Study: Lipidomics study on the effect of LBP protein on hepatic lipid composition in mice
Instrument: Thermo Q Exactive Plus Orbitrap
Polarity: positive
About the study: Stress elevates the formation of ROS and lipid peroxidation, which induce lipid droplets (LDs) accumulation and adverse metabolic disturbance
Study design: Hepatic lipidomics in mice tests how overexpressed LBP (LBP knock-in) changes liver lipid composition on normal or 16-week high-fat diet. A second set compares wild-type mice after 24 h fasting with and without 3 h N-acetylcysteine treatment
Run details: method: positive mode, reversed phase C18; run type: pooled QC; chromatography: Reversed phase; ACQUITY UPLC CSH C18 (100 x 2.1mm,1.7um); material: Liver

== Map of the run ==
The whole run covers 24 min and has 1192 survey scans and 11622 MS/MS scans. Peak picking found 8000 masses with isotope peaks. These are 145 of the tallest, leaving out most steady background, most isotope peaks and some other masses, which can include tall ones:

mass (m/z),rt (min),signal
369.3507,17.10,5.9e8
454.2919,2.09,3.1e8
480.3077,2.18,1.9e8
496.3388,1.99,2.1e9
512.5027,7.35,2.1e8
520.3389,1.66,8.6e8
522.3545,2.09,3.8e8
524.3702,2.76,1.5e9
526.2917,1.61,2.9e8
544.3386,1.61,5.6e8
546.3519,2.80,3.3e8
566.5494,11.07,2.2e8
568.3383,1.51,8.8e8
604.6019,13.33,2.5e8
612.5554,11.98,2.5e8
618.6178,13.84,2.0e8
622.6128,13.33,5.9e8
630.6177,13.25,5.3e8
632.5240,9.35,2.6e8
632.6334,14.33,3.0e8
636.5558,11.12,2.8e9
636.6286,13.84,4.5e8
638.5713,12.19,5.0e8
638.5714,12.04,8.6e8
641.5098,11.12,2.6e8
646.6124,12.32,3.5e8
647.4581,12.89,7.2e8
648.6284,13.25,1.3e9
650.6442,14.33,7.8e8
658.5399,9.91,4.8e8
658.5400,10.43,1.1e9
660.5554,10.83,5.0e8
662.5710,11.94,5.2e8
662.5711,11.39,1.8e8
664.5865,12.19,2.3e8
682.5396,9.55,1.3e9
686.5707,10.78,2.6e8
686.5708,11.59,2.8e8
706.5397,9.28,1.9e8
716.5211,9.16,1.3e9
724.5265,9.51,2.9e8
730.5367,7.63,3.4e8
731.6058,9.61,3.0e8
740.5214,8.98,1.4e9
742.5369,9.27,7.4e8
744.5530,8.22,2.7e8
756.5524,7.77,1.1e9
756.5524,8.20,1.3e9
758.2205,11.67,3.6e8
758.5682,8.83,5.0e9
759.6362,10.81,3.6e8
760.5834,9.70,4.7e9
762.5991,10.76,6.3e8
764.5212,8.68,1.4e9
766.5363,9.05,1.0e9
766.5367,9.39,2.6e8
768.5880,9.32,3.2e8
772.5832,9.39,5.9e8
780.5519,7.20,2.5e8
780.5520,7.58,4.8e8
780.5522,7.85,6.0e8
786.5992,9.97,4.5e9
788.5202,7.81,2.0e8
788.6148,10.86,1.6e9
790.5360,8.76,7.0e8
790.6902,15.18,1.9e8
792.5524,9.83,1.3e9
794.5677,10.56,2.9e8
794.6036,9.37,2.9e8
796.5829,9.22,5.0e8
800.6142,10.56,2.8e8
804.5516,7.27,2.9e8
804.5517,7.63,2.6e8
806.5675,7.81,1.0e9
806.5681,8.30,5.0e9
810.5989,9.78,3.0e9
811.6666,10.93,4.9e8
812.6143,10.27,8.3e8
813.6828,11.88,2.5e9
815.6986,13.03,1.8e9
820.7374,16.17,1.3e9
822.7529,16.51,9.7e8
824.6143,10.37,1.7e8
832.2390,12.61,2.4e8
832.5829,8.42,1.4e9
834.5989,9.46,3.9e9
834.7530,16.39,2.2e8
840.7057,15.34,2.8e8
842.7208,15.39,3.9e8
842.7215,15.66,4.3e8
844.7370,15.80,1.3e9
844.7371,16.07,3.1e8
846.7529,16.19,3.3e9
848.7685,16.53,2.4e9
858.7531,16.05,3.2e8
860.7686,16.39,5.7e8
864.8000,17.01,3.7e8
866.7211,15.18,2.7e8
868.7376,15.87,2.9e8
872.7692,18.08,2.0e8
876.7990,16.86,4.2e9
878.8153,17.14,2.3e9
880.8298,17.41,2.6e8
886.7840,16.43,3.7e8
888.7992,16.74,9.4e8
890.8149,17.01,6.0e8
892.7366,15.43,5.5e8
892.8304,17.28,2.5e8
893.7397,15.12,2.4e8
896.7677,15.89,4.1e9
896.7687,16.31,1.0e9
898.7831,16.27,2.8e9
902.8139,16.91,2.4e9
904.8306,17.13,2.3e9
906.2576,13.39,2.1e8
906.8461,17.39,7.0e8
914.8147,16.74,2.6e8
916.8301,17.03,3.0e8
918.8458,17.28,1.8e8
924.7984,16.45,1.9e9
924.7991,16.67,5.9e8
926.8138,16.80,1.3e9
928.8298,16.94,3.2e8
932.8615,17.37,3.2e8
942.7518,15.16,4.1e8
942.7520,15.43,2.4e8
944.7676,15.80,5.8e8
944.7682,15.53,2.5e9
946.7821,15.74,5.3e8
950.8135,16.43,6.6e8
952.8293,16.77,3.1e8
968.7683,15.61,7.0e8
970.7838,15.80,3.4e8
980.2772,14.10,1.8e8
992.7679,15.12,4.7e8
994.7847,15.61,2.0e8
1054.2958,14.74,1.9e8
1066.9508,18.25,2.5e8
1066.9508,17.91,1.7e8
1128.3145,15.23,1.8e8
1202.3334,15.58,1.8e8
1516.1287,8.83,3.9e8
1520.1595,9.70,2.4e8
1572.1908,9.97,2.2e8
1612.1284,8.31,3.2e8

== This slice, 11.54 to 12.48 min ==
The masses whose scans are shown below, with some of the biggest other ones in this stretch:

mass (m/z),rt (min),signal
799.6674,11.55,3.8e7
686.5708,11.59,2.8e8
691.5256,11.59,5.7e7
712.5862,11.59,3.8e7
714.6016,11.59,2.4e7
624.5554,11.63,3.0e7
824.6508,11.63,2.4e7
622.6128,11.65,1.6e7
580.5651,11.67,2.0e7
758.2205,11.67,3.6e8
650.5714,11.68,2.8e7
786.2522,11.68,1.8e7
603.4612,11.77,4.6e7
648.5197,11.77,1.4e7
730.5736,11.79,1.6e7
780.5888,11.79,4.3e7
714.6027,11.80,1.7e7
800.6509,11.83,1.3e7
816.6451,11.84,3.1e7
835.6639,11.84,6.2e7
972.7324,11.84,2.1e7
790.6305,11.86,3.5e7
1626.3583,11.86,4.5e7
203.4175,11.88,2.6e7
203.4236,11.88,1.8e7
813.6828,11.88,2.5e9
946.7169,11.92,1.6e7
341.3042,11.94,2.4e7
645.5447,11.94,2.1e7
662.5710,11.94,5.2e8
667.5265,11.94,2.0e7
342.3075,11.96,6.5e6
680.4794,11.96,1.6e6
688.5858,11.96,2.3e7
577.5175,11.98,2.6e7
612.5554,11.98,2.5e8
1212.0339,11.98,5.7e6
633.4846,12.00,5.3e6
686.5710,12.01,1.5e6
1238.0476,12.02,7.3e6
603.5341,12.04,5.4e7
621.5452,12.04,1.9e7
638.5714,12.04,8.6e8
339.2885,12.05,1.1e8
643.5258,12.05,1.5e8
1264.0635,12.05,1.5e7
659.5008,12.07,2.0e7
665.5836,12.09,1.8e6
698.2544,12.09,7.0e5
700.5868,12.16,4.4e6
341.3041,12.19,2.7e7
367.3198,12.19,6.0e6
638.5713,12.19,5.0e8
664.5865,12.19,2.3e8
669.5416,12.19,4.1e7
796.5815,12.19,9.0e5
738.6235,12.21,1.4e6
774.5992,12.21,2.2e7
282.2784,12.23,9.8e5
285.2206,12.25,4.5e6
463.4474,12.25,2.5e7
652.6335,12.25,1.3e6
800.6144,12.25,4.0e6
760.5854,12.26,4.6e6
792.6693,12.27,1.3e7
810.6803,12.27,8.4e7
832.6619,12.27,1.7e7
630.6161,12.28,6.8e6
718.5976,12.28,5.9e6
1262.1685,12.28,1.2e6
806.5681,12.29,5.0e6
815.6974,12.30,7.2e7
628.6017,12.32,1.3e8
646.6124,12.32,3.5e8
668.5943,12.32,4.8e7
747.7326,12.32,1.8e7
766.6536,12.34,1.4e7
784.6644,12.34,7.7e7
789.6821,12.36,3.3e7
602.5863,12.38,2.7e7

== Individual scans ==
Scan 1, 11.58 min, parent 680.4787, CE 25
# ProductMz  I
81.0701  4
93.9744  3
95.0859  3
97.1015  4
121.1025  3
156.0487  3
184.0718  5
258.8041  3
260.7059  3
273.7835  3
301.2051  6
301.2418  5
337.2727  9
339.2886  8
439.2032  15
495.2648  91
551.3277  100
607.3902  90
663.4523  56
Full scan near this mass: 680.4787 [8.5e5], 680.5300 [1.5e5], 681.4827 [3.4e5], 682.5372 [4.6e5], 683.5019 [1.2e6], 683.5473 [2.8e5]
[M+NH4]+ of C42H63O4P; probably Tris(2,4-di-tert-butylphenyl)phosphate, CC(C)(C)c1ccc(OP(=O)(Oc2ccc(C(C)(C)C)cc2C(C)(C)C)Oc2ccc(C(C)(C)C)cc2C(C)(C)C)c(C(C)(C)C)c1 or a near isomer. Class: Organic phosphoric acids and derivatives.
Structure candidates for C42H63O4P [M+NH4]+, most likely first:
- Tris(2,4-di-tert-butylphenyl)phosphate, CC(C)(C)c1ccc(OP(=O)(Oc2ccc(C(C)(C)C)cc2C(C)(C)C)Oc2ccc(C(C)(C)C)cc2C(C)(C)C)c(C(C)(C)C)c1 0.35
- tris(3,5-ditert-butylphenyl) phosphate, CC(C)(C)c1cc(OP(=O)(Oc2cc(C(C)(C)C)cc(C(C)(C)C)c2)Oc2cc(C(C)(C)C)cc(C(C)(C)C)c2)cc(C(C)(C)C)c1 0.04
- something else 0.61
Peaks:
- 81.0701 = C6H9+
- 439.2032 = C26H32O4P+
- 495.2648 = C30H40O4P+
- 551.3277 = C34H48O4P+
- 607.3902 = C38H56O4P+ (C4H11N lost)
- 663.4523 = C42H64O4P+ (NH3 lost)

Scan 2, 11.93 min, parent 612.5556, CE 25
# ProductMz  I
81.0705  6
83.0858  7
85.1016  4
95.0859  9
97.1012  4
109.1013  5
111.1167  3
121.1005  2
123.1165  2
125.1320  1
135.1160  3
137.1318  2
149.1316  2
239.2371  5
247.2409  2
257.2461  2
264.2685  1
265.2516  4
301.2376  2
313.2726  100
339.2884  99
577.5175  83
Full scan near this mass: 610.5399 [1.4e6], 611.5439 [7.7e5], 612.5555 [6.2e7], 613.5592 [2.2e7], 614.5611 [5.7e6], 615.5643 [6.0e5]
Level 3: DG 16:0_18:1 | C37H70O5 | [M+NH4]+.
Peaks:
- 81.0705 = C6H9+
- 83.0858 = C6H11+
- 95.0859 = C7H11+
- 97.1012 = C7H13+
- 109.1013 = C8H13+
- 239.2371 = C16H31O+
- 577.5175 = C37H69O4+ (H2O + NH3 lost)

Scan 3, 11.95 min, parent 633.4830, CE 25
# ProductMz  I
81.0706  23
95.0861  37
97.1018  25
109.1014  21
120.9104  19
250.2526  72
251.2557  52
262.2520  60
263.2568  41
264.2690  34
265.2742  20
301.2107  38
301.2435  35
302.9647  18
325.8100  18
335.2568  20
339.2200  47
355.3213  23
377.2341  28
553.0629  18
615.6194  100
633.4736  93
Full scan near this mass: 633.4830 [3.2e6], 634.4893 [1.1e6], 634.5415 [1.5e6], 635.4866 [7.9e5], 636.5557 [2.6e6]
Comes out with scan 2, and together they fit one molecule, C37H70O5, as [M+NH4]+ there and [M+K]+ here. Without that clue: Fragments with one fitting formula: 109.1014 C8H13+, 97.1018 C7H13+, 95.0861 C7H11+, 81.0706 C6H9+.

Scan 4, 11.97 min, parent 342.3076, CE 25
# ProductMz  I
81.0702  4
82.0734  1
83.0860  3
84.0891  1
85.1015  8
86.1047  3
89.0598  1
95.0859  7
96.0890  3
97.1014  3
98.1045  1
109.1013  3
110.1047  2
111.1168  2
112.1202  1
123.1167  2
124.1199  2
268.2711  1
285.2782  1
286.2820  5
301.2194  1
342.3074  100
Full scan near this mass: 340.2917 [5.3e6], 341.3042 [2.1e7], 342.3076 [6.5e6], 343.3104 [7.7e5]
Likely formula C21H40O3 ([M+H]+, ion C21H41O3+). The selected precursor is its M+1 isotope peak.

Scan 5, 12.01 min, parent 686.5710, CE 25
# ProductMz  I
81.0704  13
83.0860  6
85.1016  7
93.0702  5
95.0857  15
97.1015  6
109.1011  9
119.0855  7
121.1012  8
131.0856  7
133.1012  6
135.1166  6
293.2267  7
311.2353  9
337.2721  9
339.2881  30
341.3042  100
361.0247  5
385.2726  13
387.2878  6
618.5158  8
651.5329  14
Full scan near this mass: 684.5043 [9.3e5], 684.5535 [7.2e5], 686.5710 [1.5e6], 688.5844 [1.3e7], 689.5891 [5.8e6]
DG 40:6, C43H72O5, [M+NH4]+; diacylglycerol by its class-specific fragments. Sum composition; the individual chains are not resolved.
Peaks:
- 81.0704 = C6H9+
- 83.0860 = C6H11+
- 85.1016 = C6H13+
- 93.0702 = C7H9+
- 95.0857 = C7H11+
- 97.1015 = C7H13+
- 109.1011 = C8H13+
- 119.0855 = C9H11+
- 121.1012 = C9H13+
- 131.0856 = C10H11+
- 133.1012 = C10H13+
- 135.1166 = C10H15+
- 293.2267 = C22H29+
- 341.3042 = C21H41O3+
- 651.5329 = C43H71O4+ (H2O + NH3 lost)

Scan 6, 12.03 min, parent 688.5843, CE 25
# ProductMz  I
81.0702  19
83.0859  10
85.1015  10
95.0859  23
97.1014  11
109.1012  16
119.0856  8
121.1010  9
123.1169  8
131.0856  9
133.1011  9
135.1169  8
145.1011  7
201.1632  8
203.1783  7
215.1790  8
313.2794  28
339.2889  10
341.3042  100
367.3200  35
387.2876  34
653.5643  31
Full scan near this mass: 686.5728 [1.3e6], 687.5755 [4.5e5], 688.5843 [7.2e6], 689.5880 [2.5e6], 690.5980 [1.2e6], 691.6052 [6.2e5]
Ion formula probably C43H78NO5+.
Peaks:
- 81.0702 = C6H9+
- 83.0859 = C6H11+
- 85.1015 = C6H13+
- 95.0859 = C7H11+
- 97.1014 = C7H13+
- 109.1012 = C8H13+
- 119.0856 = C9H11+
- 121.1010 = C9H13+
- 123.1169 = C9H15+
- 131.0856 = C10H11+
- 133.1011 = C10H13+
- 135.1169 = C10H15+
- 145.1011 = C11H13+
- 201.1632 = C15H21+
- 215.1790 = C16H23+
- 339.2889 = C21H39O3+
- 341.3042 = C21H41O3+
- 367.3200 = C23H43O3+

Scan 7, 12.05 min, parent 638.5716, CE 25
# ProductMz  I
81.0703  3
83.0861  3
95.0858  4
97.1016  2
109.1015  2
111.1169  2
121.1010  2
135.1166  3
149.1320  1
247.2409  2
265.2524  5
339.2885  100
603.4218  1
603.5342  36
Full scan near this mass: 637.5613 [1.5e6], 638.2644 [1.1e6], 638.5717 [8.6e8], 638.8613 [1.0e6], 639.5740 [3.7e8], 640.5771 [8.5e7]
DG 18:1_18:1, C39H72O5, [M+NH4]+; diacylglycerol by its class-specific fragments.
Peaks:
- 95.0858 = C7H11+
- 265.2524 = C18H33O+
- 339.2885 = C21H39O3+
- 603.5342 = C39H71O4+ (H2O + NH3 lost)

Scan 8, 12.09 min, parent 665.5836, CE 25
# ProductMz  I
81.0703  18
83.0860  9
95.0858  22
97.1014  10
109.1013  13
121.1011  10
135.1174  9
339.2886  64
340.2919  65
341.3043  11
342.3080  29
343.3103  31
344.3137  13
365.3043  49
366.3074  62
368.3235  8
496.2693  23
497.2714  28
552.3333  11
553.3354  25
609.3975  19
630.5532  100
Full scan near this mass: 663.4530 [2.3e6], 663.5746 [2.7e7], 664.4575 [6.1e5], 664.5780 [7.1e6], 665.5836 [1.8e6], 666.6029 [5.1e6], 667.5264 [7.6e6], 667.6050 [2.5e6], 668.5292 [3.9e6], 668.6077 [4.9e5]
Fragments with one fitting formula: 135.1174 C10H15+, 121.1011 C9H13+, 109.1013 C8H13+, 97.1014 C7H13+, 95.0858 C7H11+, 83.0860 C6H11+, 81.0703 C6H9+.

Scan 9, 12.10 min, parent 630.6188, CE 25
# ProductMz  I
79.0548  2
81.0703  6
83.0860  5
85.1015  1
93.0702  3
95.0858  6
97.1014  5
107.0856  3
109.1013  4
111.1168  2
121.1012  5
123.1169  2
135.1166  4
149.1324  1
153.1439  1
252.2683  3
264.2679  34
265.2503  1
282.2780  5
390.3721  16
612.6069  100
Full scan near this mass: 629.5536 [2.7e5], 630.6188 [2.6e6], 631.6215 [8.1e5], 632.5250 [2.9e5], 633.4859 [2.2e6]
Ion formula probably C42H80NO2+.
Peaks:
- 81.0703 = C6H9+
- 83.0860 = C6H11+
- 95.0858 = C7H11+
- 97.1014 = C7H13+
- 121.1012 = C9H13+
- 264.2679 = C18H34N+
- 390.3721 = C26H48NO+
- 612.6069 = C42H78NO+ (H2O lost)

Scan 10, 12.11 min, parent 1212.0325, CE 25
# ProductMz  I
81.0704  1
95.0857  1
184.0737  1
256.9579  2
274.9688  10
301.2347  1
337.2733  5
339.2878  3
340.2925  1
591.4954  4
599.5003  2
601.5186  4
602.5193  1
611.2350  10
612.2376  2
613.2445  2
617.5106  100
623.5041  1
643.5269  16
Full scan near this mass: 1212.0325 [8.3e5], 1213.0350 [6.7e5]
Comes out with scan 2, and together they fit one molecule, C37H70O5, as [M+NH4]+ there and [2M+Na]+ here. So this ion is probably C74H140NaO10+.

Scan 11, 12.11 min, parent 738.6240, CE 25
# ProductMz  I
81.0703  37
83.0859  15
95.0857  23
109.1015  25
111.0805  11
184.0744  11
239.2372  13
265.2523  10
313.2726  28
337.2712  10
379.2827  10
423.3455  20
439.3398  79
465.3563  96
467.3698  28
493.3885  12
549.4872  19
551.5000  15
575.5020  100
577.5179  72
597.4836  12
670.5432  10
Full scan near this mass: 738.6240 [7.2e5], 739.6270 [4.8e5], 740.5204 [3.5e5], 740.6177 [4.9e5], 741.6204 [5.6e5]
Ion formula probably C44H84NO7+.
Peaks:
- 81.0703 = C6H9+
- 83.0859 = C6H11+
- 95.0857 = C7H11+
- 109.1015 = C8H13+
- 111.0805 = C7H11O+
- 239.2372 = C16H31O+
- 265.2523 = C18H33O+
- 465.3563 = C28H49O5+
- 493.3885 = C30H53O5+
- 549.4872 = C35H65O4+
- 575.5020 = C37H67O4+
- 577.5179 = C37H69O4+

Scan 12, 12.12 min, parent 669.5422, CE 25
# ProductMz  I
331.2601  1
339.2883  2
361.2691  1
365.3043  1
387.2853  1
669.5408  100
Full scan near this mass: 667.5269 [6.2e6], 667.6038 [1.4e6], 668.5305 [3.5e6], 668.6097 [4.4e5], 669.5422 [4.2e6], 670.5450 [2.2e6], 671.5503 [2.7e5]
Likely formula C41H74O5 ([M+Na]+, ion C41H74NaO5+). Class: Glycerolipids.
Peaks:
- 331.2601 = C20H36NaO2+
- 339.2883 = C19H40NaO3+
- 669.5408 = C41H74NaO5+ (precursor)

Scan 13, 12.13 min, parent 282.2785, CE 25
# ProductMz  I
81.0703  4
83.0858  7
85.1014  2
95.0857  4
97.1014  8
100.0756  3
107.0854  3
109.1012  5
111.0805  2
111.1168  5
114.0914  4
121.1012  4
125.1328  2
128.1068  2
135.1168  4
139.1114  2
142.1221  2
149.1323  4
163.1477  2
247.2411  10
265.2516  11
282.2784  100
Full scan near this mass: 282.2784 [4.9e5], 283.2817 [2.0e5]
Composition C18H36NO+; not identified further. Class: Fatty Acyls.
Peaks:
- 81.0703 = C6H9+
- 83.0858 = C6H11+
- 85.1014 = C6H13+
- 95.0857 = C7H11+
- 97.1014 = C7H13+
- 100.0756 = C5H10NO+
- 107.0854 = C8H11+
- 109.1012 = C8H13+
- 111.0805 = C7H11O+
- 111.1168 = C8H15+
- 114.0914 = C6H12NO+
- 121.1012 = C9H13+
- 125.1328 = C9H17+
- 128.1068 = C7H14NO+
- 135.1168 = C10H15+
- 139.1114 = C9H15O+
- 142.1221 = C8H16NO+
- 149.1323 = C11H17+
- 282.2784 = C18H36NO+ (precursor)

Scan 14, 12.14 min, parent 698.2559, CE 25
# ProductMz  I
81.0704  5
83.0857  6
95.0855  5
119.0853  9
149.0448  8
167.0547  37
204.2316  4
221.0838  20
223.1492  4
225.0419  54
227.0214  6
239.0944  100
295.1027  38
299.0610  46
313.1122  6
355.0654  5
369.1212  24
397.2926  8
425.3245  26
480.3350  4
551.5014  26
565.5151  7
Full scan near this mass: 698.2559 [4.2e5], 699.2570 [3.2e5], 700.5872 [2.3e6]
Reads as siloxane background ion.

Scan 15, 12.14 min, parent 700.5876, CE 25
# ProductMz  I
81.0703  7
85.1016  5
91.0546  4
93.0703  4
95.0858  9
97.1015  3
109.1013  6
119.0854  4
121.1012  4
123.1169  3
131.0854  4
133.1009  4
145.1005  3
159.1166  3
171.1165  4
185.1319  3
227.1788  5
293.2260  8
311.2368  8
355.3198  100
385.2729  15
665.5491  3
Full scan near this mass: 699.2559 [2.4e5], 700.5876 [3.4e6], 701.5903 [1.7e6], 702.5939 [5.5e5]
The fragments point to diacylglycerol: DG 19:0_22:6, C44H74O5, [M+NH4]+. Double-bond positions are not determined.
Peaks:
- 81.0703 = C6H9+
- 85.1016 = C6H13+
- 95.0858 = C7H11+
- 109.1013 = C8H13+
- 119.0854 = C9H11+
- 131.0854 = C10H11+
- 227.1788 = C17H23+
- 293.2260 = C22H29+
- 311.2368 = C22H31O+
- 355.3198 = C22H43O3+
- 385.2729 = C25H37O3+

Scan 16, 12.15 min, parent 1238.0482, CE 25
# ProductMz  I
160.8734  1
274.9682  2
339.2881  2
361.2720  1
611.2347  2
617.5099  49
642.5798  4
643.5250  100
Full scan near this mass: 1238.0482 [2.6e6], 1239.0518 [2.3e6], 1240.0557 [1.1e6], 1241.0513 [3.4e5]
Ion formula probably C78H141O10+. This ion alone may not settle the call. Much of the strong signal is not assigned to this ion.

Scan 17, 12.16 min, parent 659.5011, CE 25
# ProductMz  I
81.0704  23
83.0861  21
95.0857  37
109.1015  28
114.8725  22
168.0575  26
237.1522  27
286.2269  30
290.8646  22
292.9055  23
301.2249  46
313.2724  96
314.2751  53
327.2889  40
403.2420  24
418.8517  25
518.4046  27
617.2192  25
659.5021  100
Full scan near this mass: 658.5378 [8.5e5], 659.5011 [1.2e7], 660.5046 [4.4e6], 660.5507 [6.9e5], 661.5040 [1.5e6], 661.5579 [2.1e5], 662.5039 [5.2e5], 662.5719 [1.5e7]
Ion formula probably C37H72O7P+. This scan alone may not settle the call.

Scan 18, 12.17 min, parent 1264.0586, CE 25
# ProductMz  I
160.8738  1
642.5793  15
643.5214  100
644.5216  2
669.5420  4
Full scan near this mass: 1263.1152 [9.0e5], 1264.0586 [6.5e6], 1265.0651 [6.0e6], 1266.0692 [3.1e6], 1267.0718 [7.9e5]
Comes out with scan 7, and together they fit one molecule, C39H72O5, as [M+NH4]+ there and [2M+Na]+ here. That would make the ion C78H144NaO10+.

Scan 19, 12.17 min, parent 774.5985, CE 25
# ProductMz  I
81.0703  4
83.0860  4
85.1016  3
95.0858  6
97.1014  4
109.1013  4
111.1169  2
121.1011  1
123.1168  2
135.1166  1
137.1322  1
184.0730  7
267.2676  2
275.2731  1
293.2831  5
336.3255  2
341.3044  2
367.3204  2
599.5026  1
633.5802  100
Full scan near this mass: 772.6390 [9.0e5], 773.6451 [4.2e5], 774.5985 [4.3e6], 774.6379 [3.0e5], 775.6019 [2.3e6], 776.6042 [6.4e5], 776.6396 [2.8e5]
Composition C43H85NO8P+; not identified further. Class: Glycerophospholipids.
Peaks:
- 81.0703 = C6H9+
- 95.0858 = C7H11+
- 97.1014 = C7H13+
- 184.0730 = C5H15NO4P+
- 293.2831 = C20H37O+
- 633.5802 = C41H77O4+

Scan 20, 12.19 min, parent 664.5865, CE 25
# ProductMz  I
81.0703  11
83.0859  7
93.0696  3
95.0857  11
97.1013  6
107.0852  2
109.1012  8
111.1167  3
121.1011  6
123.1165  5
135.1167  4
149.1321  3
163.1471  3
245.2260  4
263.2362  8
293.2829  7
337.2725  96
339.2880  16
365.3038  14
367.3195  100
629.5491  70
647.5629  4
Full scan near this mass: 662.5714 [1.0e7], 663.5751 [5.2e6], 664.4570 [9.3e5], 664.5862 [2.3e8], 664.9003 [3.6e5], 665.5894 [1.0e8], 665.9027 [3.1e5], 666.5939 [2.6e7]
Appears at about the same time as scan 12, and the two masses fit one molecule, C41H74O5, as [M+Na]+ there and [M+NH4]+ here. Level 3: DG 18:2_20:1 | C41H74O5 | [M+NH4]+. Chain lengths come from the fragments; sn-positions and double-bond positions are open.
Peaks:
- 81.0703 = C6H9+
- 83.0859 = C6H11+
- 95.0857 = C7H11+
- 97.1013 = C7H13+
- 109.1012 = C8H13+
- 121.1011 = C9H13+
- 123.1165 = C9H15+
- 135.1167 = C10H15+
- 629.5491 = C41H73O4+ (H2O + NH3 lost)
- 647.5629 = C41H75O5+ (NH3 lost)

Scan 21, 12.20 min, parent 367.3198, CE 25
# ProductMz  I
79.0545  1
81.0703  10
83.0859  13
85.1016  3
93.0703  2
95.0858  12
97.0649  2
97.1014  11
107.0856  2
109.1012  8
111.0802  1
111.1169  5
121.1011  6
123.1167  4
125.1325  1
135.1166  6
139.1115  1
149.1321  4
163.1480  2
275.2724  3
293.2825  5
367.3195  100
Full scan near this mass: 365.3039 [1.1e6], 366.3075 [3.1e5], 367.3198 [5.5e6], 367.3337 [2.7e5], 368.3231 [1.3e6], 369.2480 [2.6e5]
Composition C23H43O3+; not identified further. Class: Glycerolipids. May be an in-source fragment.
Peaks:
- 79.0545 = C6H7+
- 81.0703 = C6H9+
- 83.0859 = C6H11+
- 85.1016 = C6H13+
- 93.0703 = C7H9+
- 95.0858 = C7H11+
- 97.0649 = C6H9O+
- 97.1014 = C7H13+
- 107.0856 = C8H11+
- 109.1012 = C8H13+
- 111.0802 = C7H11O+
- 111.1169 = C8H15+
- 121.1011 = C9H13+
- 123.1167 = C9H15+
- 125.1325 = C9H17+
- 135.1166 = C10H15+
- 139.1115 = C9H15O+
- 149.1321 = C11H17+
- 163.1480 = C12H19+
- 367.3195 = C23H43O3+ (precursor)

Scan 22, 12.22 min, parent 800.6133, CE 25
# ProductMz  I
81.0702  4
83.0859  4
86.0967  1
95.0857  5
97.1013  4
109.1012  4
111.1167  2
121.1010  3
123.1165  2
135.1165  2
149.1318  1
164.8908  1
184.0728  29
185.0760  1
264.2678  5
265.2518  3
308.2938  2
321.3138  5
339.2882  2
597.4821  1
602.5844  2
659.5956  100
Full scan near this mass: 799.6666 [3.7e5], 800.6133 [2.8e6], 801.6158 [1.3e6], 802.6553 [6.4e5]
Composition C45H87NO8P+; not identified further. Class: Glycerophospholipids.
Peaks:
- 81.0702 = C6H9+
- 83.0859 = C6H11+
- 95.0857 = C7H11+
- 109.1012 = C8H13+
- 184.0728 = C5H15NO4P+
- 659.5956 = C43H79O4+

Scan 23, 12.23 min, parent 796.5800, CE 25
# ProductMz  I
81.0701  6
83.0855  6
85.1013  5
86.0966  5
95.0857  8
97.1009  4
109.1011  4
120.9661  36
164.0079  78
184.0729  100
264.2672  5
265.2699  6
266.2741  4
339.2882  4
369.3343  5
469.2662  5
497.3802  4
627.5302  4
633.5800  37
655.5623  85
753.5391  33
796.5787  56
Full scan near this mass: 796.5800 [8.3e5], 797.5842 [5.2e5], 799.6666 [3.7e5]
Losses from the precursor: C2H8NO4P to 655.5623. Fragments with one fitting formula: 95.0857 C7H11+, 85.1013 C6H13+, 83.0855 C6H11+, 81.0701 C6H9+.

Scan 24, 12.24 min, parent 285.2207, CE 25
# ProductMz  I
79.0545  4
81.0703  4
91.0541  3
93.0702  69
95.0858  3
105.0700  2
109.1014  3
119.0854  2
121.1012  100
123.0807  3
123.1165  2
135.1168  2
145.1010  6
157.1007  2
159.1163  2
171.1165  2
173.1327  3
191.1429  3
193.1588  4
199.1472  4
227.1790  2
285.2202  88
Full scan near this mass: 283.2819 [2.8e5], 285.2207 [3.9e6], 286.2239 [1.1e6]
Composition C20H29O+; not identified further. Class: Prenol lipids.
Peaks:
- 93.0702 = C7H9+
- 121.1012 = C9H13+
- 145.1010 = C11H13+
- 285.2202 = C20H29O+ (precursor)

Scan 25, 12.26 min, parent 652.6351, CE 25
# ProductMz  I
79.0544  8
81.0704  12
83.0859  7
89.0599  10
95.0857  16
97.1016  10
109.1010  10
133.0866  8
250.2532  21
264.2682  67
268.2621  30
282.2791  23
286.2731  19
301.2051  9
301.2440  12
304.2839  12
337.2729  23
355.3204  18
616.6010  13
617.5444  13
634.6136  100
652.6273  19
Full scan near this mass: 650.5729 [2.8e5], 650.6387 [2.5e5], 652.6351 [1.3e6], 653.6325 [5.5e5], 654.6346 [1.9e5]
Fragments with one fitting formula: 133.0866 C6H13O3+, 109.1010 C8H13+, 97.1016 C7H13+, 95.0857 C7H11+, 89.0599 C4H9O2+, 83.0859 C6H11+, 81.0704 C6H9+, 79.0544 C6H7+.

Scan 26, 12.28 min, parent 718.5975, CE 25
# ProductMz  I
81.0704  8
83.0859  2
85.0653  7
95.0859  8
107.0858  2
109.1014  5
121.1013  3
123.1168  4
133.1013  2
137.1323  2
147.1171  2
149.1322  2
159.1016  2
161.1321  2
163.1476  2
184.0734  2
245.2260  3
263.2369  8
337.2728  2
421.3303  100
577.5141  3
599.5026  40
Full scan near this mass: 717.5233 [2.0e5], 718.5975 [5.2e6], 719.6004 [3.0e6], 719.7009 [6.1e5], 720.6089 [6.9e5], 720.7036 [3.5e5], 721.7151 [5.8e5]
Likely formula C44H76O6 ([M+NH4]+, ion C44H80NO6+). Class: Glycerolipids.
Peaks:
- 81.0704 = C6H9+
- 85.0653 = C5H9O+
- 95.0859 = C7H11+
- 109.1014 = C8H13+
- 263.2369 = C18H31O+
- 421.3303 = C26H45O4+
- 599.5026 = C39H67O4+

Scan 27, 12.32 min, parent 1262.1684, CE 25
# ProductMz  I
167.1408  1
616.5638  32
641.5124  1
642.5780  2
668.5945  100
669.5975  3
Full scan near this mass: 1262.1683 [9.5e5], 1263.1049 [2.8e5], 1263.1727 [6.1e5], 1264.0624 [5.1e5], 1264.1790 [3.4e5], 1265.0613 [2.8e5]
Ion formula probably C80H154N2NaO6+. This ion alone may not settle the call. Much of the strong signal is not assigned to this ion.

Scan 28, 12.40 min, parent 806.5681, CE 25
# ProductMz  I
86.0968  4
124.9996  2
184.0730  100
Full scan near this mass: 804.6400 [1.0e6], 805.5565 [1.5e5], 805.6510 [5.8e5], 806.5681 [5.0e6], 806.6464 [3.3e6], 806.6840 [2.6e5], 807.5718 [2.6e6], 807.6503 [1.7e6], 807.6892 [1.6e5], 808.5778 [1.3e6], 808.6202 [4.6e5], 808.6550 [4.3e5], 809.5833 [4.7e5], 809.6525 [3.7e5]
Lipid PC 38:6 (C46H80NO8P, [M+H]+); chains and positions are not fixed.
Peaks:
- 86.0968 = C5H12N+
- 184.0730 = C5H15NO4P+

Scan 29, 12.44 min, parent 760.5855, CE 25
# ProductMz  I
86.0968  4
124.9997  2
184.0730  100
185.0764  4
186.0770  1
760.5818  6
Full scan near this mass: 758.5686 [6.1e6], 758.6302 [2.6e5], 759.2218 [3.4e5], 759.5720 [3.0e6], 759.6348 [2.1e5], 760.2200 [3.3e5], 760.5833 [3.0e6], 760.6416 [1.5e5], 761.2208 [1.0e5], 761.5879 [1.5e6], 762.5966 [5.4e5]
Fragments are those of a phosphatidylcholine. Mass fits PC 34:1, C42H82NO8P, as [M+H]+. Sum composition; the individual chains are not resolved.
Peaks:
- 184.0730 = C5H15NO4P+
- 760.5818 = C42H83NO8P+ (precursor)

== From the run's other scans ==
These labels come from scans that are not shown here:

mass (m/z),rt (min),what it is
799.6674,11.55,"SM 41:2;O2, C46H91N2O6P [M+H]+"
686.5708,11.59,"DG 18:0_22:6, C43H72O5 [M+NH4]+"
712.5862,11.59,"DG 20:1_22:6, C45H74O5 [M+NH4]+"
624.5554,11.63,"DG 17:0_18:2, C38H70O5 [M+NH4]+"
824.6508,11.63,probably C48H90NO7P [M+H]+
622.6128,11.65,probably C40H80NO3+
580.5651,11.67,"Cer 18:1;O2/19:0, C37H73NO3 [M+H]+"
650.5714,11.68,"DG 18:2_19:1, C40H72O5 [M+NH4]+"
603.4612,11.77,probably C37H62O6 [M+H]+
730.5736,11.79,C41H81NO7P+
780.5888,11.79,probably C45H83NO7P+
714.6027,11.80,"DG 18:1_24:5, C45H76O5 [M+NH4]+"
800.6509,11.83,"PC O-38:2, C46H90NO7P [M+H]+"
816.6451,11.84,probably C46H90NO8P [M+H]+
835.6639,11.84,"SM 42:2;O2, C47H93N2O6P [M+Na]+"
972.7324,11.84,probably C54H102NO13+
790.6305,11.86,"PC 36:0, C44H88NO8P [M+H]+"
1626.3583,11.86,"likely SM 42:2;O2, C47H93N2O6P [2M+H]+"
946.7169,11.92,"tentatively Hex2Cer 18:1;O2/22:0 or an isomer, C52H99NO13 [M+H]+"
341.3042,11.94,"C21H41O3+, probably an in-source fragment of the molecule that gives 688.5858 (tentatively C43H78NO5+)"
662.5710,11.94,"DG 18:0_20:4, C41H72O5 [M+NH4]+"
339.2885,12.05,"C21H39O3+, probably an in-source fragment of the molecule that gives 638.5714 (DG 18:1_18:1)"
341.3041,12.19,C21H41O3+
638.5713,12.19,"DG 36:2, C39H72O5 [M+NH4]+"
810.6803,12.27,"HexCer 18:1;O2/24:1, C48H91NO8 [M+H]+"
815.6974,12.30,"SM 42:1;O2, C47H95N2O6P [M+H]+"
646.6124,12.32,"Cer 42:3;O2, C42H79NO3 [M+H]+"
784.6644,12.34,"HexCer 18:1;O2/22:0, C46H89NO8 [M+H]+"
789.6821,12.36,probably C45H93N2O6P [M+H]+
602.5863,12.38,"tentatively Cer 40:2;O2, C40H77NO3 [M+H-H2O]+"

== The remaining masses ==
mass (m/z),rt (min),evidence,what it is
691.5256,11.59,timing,probably [M+Na]+ of the molecule that gives 686.5708 (DG 18:0_22:6)
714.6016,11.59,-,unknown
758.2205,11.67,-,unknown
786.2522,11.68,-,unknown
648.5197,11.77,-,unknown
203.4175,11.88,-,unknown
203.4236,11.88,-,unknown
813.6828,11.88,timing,probably [M+H]+ of the molecule that gives 1626.3583 (likely SM 42:2;O2)
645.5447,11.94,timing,probably [M+H]+ of the molecule that gives 662.5710 (DG 18:0_20:4)
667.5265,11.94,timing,probably [M+Na]+ of the molecule that gives 662.5710 (DG 18:0_20:4)
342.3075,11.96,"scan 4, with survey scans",probably an isotope peak of 341.3042
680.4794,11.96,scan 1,"likely Tris(2,4-di-tert-butylphenyl)phosphate or an isomer, C42H63O4P [M+NH4]+, usually a lab contaminant"
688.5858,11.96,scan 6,tentatively C43H78NO5+
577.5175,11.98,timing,probably [M+H-H2O]+ of the molecule that gives 612.5554 (DG 16:0_18:1)
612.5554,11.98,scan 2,"DG 16:0_18:1, C37H70O5 [M+NH4]+"
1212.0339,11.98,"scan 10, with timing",probably [2M+Na]+ of the molecule that gives 612.5554 (DG 16:0_18:1)
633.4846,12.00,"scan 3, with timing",probably [M+K]+ of the molecule that gives 612.5554 (DG 16:0_18:1)
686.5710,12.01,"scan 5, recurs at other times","DG 40:6, C43H72O5 [M+NH4]+ (perhaps background, or a peak's tail)"
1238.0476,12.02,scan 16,tentatively C78H141O10+ (the spectrum may be mixed)
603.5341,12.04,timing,probably [M+H-H2O]+ of the molecule that gives 638.5714 (DG 18:1_18:1)
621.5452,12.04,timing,probably [M+H]+ of the molecule that gives 638.5714 (DG 18:1_18:1)
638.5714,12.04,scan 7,"DG 18:1_18:1, C39H72O5 [M+NH4]+"
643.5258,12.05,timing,probably [M+Na]+ of the molecule that gives 638.5714 (DG 18:1_18:1)
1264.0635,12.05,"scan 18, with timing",probably [2M+Na]+ of the molecule that gives 638.5714 (DG 18:1_18:1)
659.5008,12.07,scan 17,tentatively C37H72O7P+
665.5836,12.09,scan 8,unknown
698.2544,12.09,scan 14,probably a siloxane background ion
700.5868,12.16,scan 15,"DG 19:0_22:6, C44H74O5 [M+NH4]+"
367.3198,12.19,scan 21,C23H43O3+
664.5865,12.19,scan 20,"DG 18:2_20:1, C41H74O5 [M+NH4]+"
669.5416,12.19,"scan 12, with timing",probably [M+Na]+ of the molecule that gives 664.5865 (DG 18:2_20:1)
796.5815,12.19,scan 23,unknown
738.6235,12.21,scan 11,tentatively C44H84NO7+
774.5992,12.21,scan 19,C43H85NO8P+
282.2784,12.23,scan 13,C18H36NO+
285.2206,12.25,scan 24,C20H29O+
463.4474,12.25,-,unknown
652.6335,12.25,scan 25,unknown
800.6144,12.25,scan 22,C45H87NO8P+
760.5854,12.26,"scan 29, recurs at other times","PC 34:1, C42H82NO8P [M+H]+ (perhaps background, or a peak's tail)"
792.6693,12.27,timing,probably [M+H-H2O]+ of the molecule that gives 810.6803 (HexCer 18:1;O2/24:1)
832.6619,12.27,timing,probably [M+Na]+ of the molecule that gives 810.6803 (HexCer 18:1;O2/24:1)
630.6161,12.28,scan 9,tentatively C42H80NO2+
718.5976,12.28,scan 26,probably C44H76O6 [M+NH4]+
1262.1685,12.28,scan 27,tentatively C80H154N2NaO6+ (the spectrum may be mixed)
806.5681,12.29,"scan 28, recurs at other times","PC 38:6, C46H80NO8P [M+H]+ (perhaps background, or a peak's tail)"
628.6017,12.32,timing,probably [M+H-H2O]+ of the molecule that gives 646.6124 (Cer 42:3;O2)
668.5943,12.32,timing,probably [M+Na]+ of the molecule that gives 646.6124 (Cer 42:3;O2)
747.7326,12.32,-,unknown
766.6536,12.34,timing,probably [M+H-H2O]+ of the molecule that gives 784.6644 (HexCer 18:1;O2/22:0)

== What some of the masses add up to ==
- At 11.59 min, 2 masses probably come from one molecule, DG 18:0_22:6 (C43H72O5): 686.5708 [M+NH4]+ and 691.5256 [M+Na]+.
- At 11.86 min, 2 masses probably come from one molecule, likely SM 42:2;O2 (C47H93N2O6P): 1626.3583 [2M+H]+ and 813.6828 [M+H]+.
- At 11.94 min, 3 masses probably come from one molecule, DG 18:0_20:4 (C41H72O5): 662.5710 [M+NH4]+, 645.5447 [M+H]+ and 667.5265 [M+Na]+.
- At 11.98 min, 4 masses probably come from one molecule, DG 16:0_18:1 (C37H70O5): 612.5554 [M+NH4]+, 633.4846 [M+K]+, 577.5175 [M+H-H2O]+ and 1212.0339 [2M+Na]+.
- At 12.04 min, 6 masses probably come from one molecule, DG 18:1_18:1 (C39H72O5): 638.5714 [M+NH4]+, 621.5452 [M+H]+, 643.5258 [M+Na]+, 603.5341 [M+H-H2O]+, 1264.0635 [2M+Na]+ and 339.2885 fragment.
- At 12.19 min, 2 masses probably come from one molecule, DG 18:2_20:1 (C41H74O5): 664.5865 [M+NH4]+ and 669.5416 [M+Na]+.
- At 12.27 min, 3 masses probably come from one molecule, HexCer 18:1;O2/24:1 (C48H91NO8): 810.6803 [M+H]+, 832.6619 [M+Na]+ and 792.6693 [M+H-H2O]+.
- At 12.32 min, 3 masses probably come from one molecule, Cer 42:3;O2 (C42H79NO3): 646.6124 [M+H]+, 668.5943 [M+Na]+ and 628.6017 [M+H-H2O]+.
- At 12.34 min, 2 masses probably come from one molecule, HexCer 18:1;O2/22:0 (C46H89NO8): 784.6644 [M+H]+ and 766.6536 [M+H-H2O]+.